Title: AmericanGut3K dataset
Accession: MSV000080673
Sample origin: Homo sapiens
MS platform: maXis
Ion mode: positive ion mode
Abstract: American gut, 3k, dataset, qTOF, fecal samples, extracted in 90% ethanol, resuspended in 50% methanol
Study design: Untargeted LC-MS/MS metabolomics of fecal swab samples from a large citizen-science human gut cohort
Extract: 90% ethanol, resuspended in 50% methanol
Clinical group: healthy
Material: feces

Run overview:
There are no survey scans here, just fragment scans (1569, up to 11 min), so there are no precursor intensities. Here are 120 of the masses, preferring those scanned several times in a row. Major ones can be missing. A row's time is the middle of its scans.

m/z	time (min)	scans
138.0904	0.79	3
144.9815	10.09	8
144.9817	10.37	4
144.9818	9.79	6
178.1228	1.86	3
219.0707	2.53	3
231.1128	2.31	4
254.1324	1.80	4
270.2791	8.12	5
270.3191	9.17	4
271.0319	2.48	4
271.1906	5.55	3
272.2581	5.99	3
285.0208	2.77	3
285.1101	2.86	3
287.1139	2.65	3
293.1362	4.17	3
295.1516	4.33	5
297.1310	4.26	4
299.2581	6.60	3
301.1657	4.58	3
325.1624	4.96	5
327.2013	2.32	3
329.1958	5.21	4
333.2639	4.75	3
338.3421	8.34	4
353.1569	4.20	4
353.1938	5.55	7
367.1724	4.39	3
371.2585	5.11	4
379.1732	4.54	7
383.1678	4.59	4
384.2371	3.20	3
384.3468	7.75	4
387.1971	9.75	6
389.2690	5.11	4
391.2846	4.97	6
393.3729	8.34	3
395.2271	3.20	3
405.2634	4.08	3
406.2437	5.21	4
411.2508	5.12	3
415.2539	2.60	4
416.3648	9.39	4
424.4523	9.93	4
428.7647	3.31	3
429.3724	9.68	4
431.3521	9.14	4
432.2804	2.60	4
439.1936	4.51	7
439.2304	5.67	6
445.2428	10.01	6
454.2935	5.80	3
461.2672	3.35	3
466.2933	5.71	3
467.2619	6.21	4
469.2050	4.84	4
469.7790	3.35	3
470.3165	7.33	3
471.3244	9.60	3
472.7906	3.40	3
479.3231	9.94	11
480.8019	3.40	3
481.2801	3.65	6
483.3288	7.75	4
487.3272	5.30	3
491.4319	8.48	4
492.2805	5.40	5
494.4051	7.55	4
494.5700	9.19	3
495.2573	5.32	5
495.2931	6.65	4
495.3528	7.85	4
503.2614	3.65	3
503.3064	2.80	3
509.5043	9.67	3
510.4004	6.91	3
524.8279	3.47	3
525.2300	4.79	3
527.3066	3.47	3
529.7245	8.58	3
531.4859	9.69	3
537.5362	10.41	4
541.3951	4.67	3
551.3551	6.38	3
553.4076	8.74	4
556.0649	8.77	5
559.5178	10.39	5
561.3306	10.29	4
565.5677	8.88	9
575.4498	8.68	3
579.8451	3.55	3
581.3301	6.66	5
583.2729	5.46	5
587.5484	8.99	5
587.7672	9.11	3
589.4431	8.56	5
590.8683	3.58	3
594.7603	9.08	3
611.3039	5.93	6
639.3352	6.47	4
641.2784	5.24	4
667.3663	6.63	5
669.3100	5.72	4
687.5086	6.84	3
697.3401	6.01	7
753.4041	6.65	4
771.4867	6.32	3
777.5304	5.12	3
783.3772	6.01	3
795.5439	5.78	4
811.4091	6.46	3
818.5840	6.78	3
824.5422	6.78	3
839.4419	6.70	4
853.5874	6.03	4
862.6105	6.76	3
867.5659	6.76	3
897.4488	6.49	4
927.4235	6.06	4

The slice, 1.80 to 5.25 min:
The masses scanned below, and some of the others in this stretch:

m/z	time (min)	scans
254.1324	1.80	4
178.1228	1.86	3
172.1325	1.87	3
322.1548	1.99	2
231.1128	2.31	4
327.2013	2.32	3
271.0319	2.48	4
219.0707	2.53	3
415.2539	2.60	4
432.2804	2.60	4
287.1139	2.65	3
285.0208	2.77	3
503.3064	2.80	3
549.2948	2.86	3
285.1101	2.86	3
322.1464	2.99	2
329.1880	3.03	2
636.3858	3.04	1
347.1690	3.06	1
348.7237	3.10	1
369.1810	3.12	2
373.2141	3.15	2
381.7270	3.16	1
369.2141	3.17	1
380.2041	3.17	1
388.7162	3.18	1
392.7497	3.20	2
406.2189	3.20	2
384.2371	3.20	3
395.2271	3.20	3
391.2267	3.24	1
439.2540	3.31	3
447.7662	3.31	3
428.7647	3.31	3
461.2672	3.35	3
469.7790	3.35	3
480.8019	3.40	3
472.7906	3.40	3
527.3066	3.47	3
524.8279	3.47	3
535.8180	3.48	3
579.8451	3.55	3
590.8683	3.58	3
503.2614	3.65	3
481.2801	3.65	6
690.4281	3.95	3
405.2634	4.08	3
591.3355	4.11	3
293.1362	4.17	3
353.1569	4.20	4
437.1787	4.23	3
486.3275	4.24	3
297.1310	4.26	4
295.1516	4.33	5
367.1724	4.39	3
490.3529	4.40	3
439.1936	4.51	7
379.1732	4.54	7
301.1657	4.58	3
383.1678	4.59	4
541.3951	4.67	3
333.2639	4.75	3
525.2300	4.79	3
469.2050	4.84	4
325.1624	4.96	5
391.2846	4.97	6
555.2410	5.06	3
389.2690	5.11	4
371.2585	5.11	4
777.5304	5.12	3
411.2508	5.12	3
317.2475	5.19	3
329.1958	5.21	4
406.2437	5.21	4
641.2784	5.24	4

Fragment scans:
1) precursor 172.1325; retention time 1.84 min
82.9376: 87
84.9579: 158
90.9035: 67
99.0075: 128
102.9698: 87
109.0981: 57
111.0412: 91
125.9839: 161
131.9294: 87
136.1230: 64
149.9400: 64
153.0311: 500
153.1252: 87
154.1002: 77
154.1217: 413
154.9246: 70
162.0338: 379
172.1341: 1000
The ion is C9H18NO2+. A better scan would help confirm this.

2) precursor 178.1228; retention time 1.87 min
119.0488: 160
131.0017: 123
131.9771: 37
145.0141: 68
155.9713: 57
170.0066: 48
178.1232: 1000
The ion is C11H16NO+. A better scan would help confirm this.

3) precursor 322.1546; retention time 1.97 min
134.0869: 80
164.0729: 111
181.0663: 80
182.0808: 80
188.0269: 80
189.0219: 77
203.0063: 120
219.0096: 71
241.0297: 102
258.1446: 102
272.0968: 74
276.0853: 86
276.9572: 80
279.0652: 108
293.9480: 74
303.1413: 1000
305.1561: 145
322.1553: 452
Tentative composition C19H20N3O2+. A better scan would help confirm this.

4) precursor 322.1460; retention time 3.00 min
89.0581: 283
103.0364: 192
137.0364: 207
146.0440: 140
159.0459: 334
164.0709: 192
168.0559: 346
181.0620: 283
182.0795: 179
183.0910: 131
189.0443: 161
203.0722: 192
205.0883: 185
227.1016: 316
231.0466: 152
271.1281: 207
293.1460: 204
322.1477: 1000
No annotation.

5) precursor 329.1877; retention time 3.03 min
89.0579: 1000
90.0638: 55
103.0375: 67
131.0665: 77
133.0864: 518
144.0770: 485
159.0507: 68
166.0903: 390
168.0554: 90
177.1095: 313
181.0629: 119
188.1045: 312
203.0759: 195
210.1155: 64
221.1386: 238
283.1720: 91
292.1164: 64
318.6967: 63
Tentative composition C19H25N2O3+. A better scan would help confirm this. Some main peaks are unassigned, so the spectrum may be mixed.

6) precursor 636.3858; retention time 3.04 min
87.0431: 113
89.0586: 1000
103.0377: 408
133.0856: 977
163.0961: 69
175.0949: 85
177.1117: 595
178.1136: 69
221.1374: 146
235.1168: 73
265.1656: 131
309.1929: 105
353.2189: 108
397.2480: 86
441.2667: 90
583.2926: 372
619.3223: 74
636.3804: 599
By mass alone: 89.0586 C4H9O2+, 87.0431 C4H7O2+. Possible markers: 89.0586 (polyethylene glycol unit).

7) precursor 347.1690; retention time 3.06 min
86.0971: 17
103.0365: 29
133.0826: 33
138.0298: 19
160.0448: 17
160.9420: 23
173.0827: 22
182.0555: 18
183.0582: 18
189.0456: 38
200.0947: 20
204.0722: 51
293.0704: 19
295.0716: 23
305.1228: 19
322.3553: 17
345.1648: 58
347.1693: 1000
Precursor loses C3H6 to 305.1228. By mass alone: 86.0971 C5H12N+. Possible markers: 86.0971 (leucine or isoleucine immonium).

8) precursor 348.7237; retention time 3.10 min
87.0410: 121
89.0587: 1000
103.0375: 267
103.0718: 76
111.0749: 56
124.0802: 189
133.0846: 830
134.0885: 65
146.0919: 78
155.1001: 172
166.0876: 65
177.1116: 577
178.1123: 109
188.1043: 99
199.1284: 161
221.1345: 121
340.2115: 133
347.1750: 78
By mass alone: 146.0919 C5H12N3O2+, 89.0587 C4H9O2+. Possible markers: 89.0587 (polyethylene glycol unit).

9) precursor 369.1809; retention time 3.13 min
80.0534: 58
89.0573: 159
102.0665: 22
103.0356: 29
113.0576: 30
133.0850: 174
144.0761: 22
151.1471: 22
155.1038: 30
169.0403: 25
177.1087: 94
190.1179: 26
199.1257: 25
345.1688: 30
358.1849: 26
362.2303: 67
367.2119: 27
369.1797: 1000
The ion is C21H25N2O4+. A better scan would help confirm this.

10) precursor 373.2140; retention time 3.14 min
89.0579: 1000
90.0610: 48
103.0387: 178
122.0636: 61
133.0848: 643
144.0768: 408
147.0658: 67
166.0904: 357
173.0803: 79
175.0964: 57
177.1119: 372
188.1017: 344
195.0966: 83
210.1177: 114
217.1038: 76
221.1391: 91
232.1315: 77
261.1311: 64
Likely magnesium adduct ion: MgC11H33N4O8+. Estimated probability 0.58.

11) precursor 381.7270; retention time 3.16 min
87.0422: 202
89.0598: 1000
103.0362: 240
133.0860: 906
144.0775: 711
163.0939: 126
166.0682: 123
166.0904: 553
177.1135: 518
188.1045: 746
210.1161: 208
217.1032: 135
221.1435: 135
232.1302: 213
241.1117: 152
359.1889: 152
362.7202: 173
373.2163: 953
By mass alone: 133.0860 C6H13O3+, 89.0598 C4H9O2+. Possible markers: 133.0860 (polyethylene glycol unit), 89.0598 (polyethylene glycol unit).

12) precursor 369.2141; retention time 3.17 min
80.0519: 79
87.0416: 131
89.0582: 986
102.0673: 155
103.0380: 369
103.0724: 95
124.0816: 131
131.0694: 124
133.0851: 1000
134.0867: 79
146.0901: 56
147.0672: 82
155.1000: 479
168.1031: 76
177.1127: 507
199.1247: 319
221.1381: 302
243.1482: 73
Likely magnesium adduct ion: MgC15H36NO5Cl+. Estimated probability 0.52.

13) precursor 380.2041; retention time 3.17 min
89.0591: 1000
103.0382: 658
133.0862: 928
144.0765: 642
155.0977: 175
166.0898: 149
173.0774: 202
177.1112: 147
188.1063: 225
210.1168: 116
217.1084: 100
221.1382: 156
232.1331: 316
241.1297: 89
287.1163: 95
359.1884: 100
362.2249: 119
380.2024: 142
Tentative composition C20H30NO6+. A better scan would help confirm this. Estimated probability 0.68.
Peak assignments:
  89.0591: C4H9O2+
  103.0382: C4H7O3+
  133.0862: C6H13O3+
  177.1112: C8H17O4+
  188.1063: C12H14NO+
  217.1084: C13H15NO2+•
  221.1382: C10H21O5+
  232.1331: C14H18NO2+
  380.2024: C20H30NO6+ (precursor)

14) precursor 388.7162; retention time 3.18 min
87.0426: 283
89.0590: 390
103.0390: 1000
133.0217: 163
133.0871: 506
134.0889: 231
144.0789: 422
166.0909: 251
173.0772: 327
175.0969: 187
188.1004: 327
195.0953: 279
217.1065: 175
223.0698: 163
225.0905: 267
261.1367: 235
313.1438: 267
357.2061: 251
By mass alone: 103.0390 C4H7O3+, 89.0590 C4H9O2+. Possible markers: 89.0590 (polyethylene glycol unit).

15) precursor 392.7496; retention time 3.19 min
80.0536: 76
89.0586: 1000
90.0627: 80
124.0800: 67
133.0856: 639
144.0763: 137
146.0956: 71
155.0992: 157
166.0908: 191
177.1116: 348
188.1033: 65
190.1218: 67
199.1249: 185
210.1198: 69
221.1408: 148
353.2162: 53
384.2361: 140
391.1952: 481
By mass alone: 146.0956 C10H12N+, 89.0586 C4H9O2+. Possible markers: 89.0586 (polyethylene glycol unit).

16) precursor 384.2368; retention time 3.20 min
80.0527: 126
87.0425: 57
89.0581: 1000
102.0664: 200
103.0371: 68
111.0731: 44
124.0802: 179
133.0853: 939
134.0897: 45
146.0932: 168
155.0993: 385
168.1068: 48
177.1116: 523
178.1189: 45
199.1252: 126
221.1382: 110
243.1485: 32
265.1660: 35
Tentative composition C20H34NO6+. A better scan would help confirm this. Estimated probability 0.84.
Peak assignments:
  133.0853: C6H13O3+
  177.1116: C8H17O4+
  221.1382: C10H21O5+

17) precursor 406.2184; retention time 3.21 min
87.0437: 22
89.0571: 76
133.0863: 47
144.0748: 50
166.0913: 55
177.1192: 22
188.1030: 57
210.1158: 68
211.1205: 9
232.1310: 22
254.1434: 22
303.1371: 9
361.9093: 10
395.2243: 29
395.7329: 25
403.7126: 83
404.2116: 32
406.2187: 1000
Likely magnesium adduct ion: MgC16H35N4O4Cl+. Estimated probability 0.51.

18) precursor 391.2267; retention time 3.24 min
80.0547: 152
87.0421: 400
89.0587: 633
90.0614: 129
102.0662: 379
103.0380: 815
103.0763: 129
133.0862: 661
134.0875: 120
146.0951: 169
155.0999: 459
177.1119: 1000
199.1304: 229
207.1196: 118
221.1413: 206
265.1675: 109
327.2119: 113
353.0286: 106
Likely magnesium adduct ion: MgC14H36N2O7Na+. Estimated probability 0.58.

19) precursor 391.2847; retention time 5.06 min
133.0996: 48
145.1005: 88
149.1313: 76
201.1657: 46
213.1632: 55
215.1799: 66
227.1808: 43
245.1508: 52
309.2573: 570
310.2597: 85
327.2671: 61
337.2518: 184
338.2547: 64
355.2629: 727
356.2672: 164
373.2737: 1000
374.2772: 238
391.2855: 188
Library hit: 12-Ketolithocholic acid; C24H38O4; [M+H]+; CC(CCC(=O)O)C1CCC2C3CCC4CC(O)CCC4(C)C3CC(=O)C12C.
Peak assignments:
  145.1005: C11H13+
  149.1313: C11H17+
  213.1632: C16H21+
  215.1799: C16H23+
  309.2573: C23H33+
  327.2671: C23H35O+ (loss of CH2O2 + H2O)
  337.2518: C24H33O+ (loss of 3 H2O)
  355.2629: C24H35O2+ (loss of 2 H2O)
  373.2737: C24H37O3+ (loss of H2O)
  391.2855: C24H39O4+ (precursor)

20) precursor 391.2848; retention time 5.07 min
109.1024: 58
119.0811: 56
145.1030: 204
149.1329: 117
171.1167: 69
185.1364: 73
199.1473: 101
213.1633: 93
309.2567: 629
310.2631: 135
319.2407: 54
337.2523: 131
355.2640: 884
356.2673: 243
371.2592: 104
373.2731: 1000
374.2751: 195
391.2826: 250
Formula C24H38O4, ion [M+H]+. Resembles 12-Ketolithocholic acid (CC(CCC(=O)O)C1CCC2C3CCC4CC(O)CCC4(C)C3CC(=O)C12C) but not peak for peak; possibly an isomer.
Peak assignments:
  149.1329: C11H17+
  199.1473: C15H19+
  213.1633: C16H21+
  309.2567: C23H33+
  310.2631: C23H34+•
  319.2407: C24H31+
  337.2523: C24H33O+ (loss of 3 H2O)
  355.2640: C24H35O2+ (loss of 2 H2O)
  373.2731: C24H37O3+ (loss of H2O)
  391.2826: C24H39O4+ (precursor)

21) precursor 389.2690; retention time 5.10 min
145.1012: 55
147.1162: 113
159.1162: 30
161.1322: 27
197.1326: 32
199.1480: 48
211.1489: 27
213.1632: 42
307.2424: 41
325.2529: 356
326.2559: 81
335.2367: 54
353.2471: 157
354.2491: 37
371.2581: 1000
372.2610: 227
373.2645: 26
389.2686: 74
The ion is C24H37O4+. Estimated probability 1.00.
Peak assignments:
  145.1012: C11H13+
  147.1162: C11H15+
  199.1480: C15H19+
  213.1632: C16H21+
  307.2424: C23H31+
  325.2529: C23H33O+ (loss of CH2O2 + H2O)
  335.2367: C24H31O+ (loss of 3 H2O)
  353.2471: C24H33O2+ (loss of 2 H2O)
  371.2581: C24H35O3+ (loss of H2O)
  389.2686: C24H37O4+ (precursor)

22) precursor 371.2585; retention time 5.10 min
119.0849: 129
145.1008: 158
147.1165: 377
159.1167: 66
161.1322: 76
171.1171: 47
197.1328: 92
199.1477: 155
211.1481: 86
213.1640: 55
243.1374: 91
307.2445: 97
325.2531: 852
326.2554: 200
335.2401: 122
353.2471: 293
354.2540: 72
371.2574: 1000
The ion is C24H35O3+. Estimated probability 1.00.
Peak assignments:
  119.0849: C9H11+
  145.1008: C11H13+
  147.1165: C11H15+
  159.1167: C12H15+
  161.1322: C12H17+
  171.1171: C13H15+
  197.1328: C15H17+
  199.1477: C15H19+
  211.1481: C16H19+
  213.1640: C16H21+
  243.1374: C16H19O2+
  325.2531: C23H33O+ (loss of CH2O2)
  353.2471: C24H33O2+ (loss of H2O)
  371.2574: C24H35O3+ (precursor)

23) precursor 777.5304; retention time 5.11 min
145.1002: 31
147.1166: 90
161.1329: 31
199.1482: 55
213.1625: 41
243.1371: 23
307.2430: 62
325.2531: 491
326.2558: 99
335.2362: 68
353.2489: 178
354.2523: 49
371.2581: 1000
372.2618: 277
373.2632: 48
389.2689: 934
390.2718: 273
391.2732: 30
The ion is C48H73O8+. Estimated probability 1.00.
Peak assignments:
  147.1166: C11H15+
  199.1482: C15H19+
  213.1625: C16H21+
  307.2430: C23H31+
  325.2531: C23H33O+
  335.2362: C24H31O+
  353.2489: C24H33O2+
  371.2581: C24H35O3+
  389.2689: C24H37O4+

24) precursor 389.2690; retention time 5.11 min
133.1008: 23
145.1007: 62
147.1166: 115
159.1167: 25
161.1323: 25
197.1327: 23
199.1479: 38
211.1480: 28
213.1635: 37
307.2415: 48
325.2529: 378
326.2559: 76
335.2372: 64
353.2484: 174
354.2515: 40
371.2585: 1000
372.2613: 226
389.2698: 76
The ion is C24H37O4+. Estimated probability 1.00.
Peak assignments:
  145.1007: C11H13+
  147.1166: C11H15+
  307.2415: C23H31+
  325.2529: C23H33O+ (loss of CH2O2 + H2O)
  335.2372: C24H31O+ (loss of 3 H2O)
  353.2484: C24H33O2+ (loss of 2 H2O)
  371.2585: C24H35O3+ (loss of H2O)
  389.2698: C24H37O4+ (precursor)

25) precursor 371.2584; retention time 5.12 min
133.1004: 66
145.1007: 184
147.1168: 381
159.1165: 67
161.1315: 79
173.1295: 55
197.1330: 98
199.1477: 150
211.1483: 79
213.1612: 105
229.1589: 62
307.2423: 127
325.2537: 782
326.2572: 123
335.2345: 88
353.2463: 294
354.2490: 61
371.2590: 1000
The ion is C24H35O3+. Estimated probability 1.00. Class: Steroids and steroid derivatives.
Peak assignments:
  133.1004: C10H13+
  145.1007: C11H13+
  147.1168: C11H15+
  159.1165: C12H15+
  161.1315: C12H17+
  197.1330: C15H17+
  199.1477: C15H19+
  211.1483: C16H19+
  229.1589: C16H21O+
  307.2423: C23H31+ (loss of CH2O2 + H2O)
  325.2537: C23H33O+ (loss of CH2O2)
  335.2345: C24H31O+ (loss of 2 H2O)
  353.2463: C24H33O2+ (loss of H2O)
  371.2590: C24H35O3+ (precursor)

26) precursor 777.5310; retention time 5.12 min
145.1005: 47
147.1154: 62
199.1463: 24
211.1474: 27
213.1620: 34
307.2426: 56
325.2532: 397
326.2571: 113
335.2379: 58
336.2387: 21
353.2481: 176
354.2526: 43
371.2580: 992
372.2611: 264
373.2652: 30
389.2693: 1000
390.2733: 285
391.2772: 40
The ion is C48H73O8+. Estimated probability 1.00.
Peak assignments:
  145.1005: C11H13+
  307.2426: C23H31+
  325.2532: C23H33O+
  335.2379: C24H31O+
  353.2481: C24H33O2+
  371.2580: C24H35O3+
  389.2693: C24H37O4+

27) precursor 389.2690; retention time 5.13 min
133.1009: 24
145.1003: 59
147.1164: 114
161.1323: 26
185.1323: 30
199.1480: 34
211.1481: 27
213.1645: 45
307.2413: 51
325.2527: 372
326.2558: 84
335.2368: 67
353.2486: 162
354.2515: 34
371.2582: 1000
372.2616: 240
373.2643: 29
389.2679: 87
The ion is C24H37O4+. Estimated probability 1.00.
Peak assignments:
  145.1003: C11H13+
  147.1164: C11H15+
  213.1645: C16H21+
  307.2413: C23H31+
  325.2527: C23H33O+ (loss of CH2O2 + H2O)
  335.2368: C24H31O+ (loss of 3 H2O)
  353.2486: C24H33O2+ (loss of 2 H2O)
  371.2582: C24H35O3+ (loss of H2O)
  389.2679: C24H37O4+ (precursor)

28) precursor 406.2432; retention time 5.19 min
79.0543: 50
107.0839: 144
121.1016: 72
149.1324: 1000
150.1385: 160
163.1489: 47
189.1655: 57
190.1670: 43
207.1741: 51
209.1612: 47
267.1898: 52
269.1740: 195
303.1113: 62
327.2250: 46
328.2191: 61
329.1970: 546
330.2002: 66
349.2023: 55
C19H36NO8+; most likely C19H32O8 as [M+NH4]+. No structure assigned. Estimated probability 0.95.
Peak assignments:
  79.0543: C6H7+
  121.1016: C9H13+
  149.1324: C11H17+
  207.1741: C14H23O+
  269.1740: C15H25O4+
  329.1970: C17H29O6+ (loss of C2H7NO2)

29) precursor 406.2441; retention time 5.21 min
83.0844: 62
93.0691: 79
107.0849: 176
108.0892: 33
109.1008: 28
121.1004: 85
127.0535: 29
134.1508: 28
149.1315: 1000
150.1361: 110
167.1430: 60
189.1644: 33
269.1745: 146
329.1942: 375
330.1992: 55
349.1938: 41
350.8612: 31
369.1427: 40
C19H36NO8+; most likely C19H32O8 as [M+NH4]+. No structure assigned. Estimated probability 0.96.
Peak assignments:
  83.0844: C6H11+
  93.0691: C7H9+
  107.0849: C8H11+
  121.1004: C9H13+
  149.1315: C11H17+
  167.1430: C11H19O+
  269.1745: C15H25O4+
  329.1942: C17H29O6+ (loss of C2H7NO2)

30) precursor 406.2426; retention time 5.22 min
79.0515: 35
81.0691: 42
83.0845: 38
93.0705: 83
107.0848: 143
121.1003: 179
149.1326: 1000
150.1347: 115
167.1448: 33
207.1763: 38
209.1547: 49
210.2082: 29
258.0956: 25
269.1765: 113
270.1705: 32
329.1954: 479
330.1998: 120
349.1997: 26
C19H36NO8+; most likely C19H32O8 as [M+NH4]+. No structure assigned. Estimated probability 0.96.
Peak assignments:
  81.0691: C6H9+
  93.0705: C7H9+
  107.0848: C8H11+
  121.1003: C9H13+
  149.1326: C11H17+
  269.1765: C18H23NO+•
  329.1954: C17H29O6+ (loss of C2H7NO2)

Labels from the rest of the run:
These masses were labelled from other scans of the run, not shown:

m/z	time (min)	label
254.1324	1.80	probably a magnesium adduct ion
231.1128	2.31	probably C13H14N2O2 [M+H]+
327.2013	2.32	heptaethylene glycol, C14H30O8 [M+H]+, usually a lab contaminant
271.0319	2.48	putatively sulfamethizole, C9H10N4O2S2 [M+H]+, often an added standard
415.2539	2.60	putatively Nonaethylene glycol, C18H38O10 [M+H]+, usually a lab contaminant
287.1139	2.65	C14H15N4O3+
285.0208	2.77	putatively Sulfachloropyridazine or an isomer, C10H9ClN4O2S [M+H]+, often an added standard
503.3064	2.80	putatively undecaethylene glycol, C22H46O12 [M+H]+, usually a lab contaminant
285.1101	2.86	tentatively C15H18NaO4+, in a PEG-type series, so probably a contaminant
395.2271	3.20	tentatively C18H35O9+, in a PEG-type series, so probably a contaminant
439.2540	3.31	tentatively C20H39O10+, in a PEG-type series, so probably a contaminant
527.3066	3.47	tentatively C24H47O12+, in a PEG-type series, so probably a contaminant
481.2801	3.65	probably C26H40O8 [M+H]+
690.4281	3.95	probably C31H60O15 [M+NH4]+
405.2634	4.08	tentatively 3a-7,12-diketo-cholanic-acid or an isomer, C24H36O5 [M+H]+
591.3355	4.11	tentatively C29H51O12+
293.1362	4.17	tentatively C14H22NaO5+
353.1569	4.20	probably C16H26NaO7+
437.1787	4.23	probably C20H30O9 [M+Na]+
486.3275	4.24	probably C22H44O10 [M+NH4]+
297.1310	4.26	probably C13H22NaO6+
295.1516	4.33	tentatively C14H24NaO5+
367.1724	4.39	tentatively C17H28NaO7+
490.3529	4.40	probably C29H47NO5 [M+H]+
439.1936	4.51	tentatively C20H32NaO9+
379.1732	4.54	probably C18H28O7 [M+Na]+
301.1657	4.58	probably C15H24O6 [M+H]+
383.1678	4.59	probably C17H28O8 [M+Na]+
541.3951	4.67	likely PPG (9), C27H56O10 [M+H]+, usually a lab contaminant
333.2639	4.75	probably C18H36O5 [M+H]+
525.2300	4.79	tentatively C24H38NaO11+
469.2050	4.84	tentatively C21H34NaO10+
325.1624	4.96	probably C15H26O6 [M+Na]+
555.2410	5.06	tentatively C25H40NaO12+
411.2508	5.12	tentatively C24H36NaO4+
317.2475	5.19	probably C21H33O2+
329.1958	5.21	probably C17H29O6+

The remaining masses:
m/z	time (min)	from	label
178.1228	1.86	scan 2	probably C11H16NO+
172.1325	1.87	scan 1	probably C9H18NO2+
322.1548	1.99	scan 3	tentatively C19H20N3O2+
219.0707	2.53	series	likely a PEG-type polymer or detergent, in a series 44.026 Da apart in neutral mass
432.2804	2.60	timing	probably [M+NH4]+ of the molecule that gives 415.2539 (putatively Nonaethylene glycol), usually a lab contaminant
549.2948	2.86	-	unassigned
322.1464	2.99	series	likely a PEG-type polymer or detergent, in a series 44.026 Da apart in neutral mass
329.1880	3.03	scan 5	tentatively C19H25N2O3+ (the spectrum may be mixed)
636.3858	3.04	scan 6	unassigned
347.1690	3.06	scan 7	unassigned
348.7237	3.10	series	likely a PEG-type polymer or detergent, in a series 44.026 Da apart in neutral mass
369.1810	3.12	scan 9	probably C21H25N2O4+
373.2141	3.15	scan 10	probably a magnesium adduct ion, in a PEG-type series, so probably a contaminant
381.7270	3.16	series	likely a PEG-type polymer or detergent, in a series 44.026 Da apart in neutral mass
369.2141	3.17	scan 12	probably a magnesium adduct ion
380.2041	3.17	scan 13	tentatively C20H30NO6+
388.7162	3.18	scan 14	unassigned
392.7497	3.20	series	likely a PEG-type polymer or detergent, in a series 44.026 Da apart in neutral mass
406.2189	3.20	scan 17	probably a magnesium adduct ion
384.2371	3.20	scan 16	tentatively C20H34NO6+
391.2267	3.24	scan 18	probably a magnesium adduct ion
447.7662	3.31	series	likely a PEG-type polymer or detergent, in a series 44.026 Da apart in neutral mass
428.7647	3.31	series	likely a PEG-type polymer or detergent, in a series 44.026 Da apart in neutral mass
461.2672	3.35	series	likely a PEG-type polymer or detergent, in a series 44.026 Da apart in neutral mass
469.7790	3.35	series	likely a PEG-type polymer or detergent, in a series 44.026 Da apart in neutral mass
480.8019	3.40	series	likely a PEG-type polymer or detergent, in a series 44.026 Da apart in neutral mass
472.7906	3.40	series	likely a PEG-type polymer or detergent, in a series 44.026 Da apart in neutral mass
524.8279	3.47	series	likely a PEG-type polymer or detergent, in a series 44.026 Da apart in neutral mass
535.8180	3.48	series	likely a PEG-type polymer or detergent, in a series 44.026 Da apart in neutral mass
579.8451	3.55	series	likely a PEG-type polymer or detergent, in a series 44.026 Da apart in neutral mass
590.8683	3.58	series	likely a PEG-type polymer or detergent, in a series 44.026 Da apart in neutral mass
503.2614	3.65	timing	probably [M+Na]+ of the molecule that gives 481.2801 (C26H40O8)
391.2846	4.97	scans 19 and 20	putatively 12-Ketolithocholic acid, C24H38O4 [M+H]+
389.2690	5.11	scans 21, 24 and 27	C24H37O4+
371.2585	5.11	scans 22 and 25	C24H35O3+
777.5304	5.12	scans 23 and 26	C48H73O8+
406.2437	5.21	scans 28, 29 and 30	probably C19H32O8 [M+NH4]+
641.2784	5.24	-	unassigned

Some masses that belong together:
- At 2.60 min, 2 masses probably come from one molecule, putatively Nonaethylene glycol (C18H38O10), usually a lab contaminant: 415.2539 [M+H]+ and 432.2804 [M+NH4]+.
- At 3.65 min, 2 masses probably come from one molecule, C26H40O8: 481.2801 [M+H]+ and 503.2614 [M+Na]+.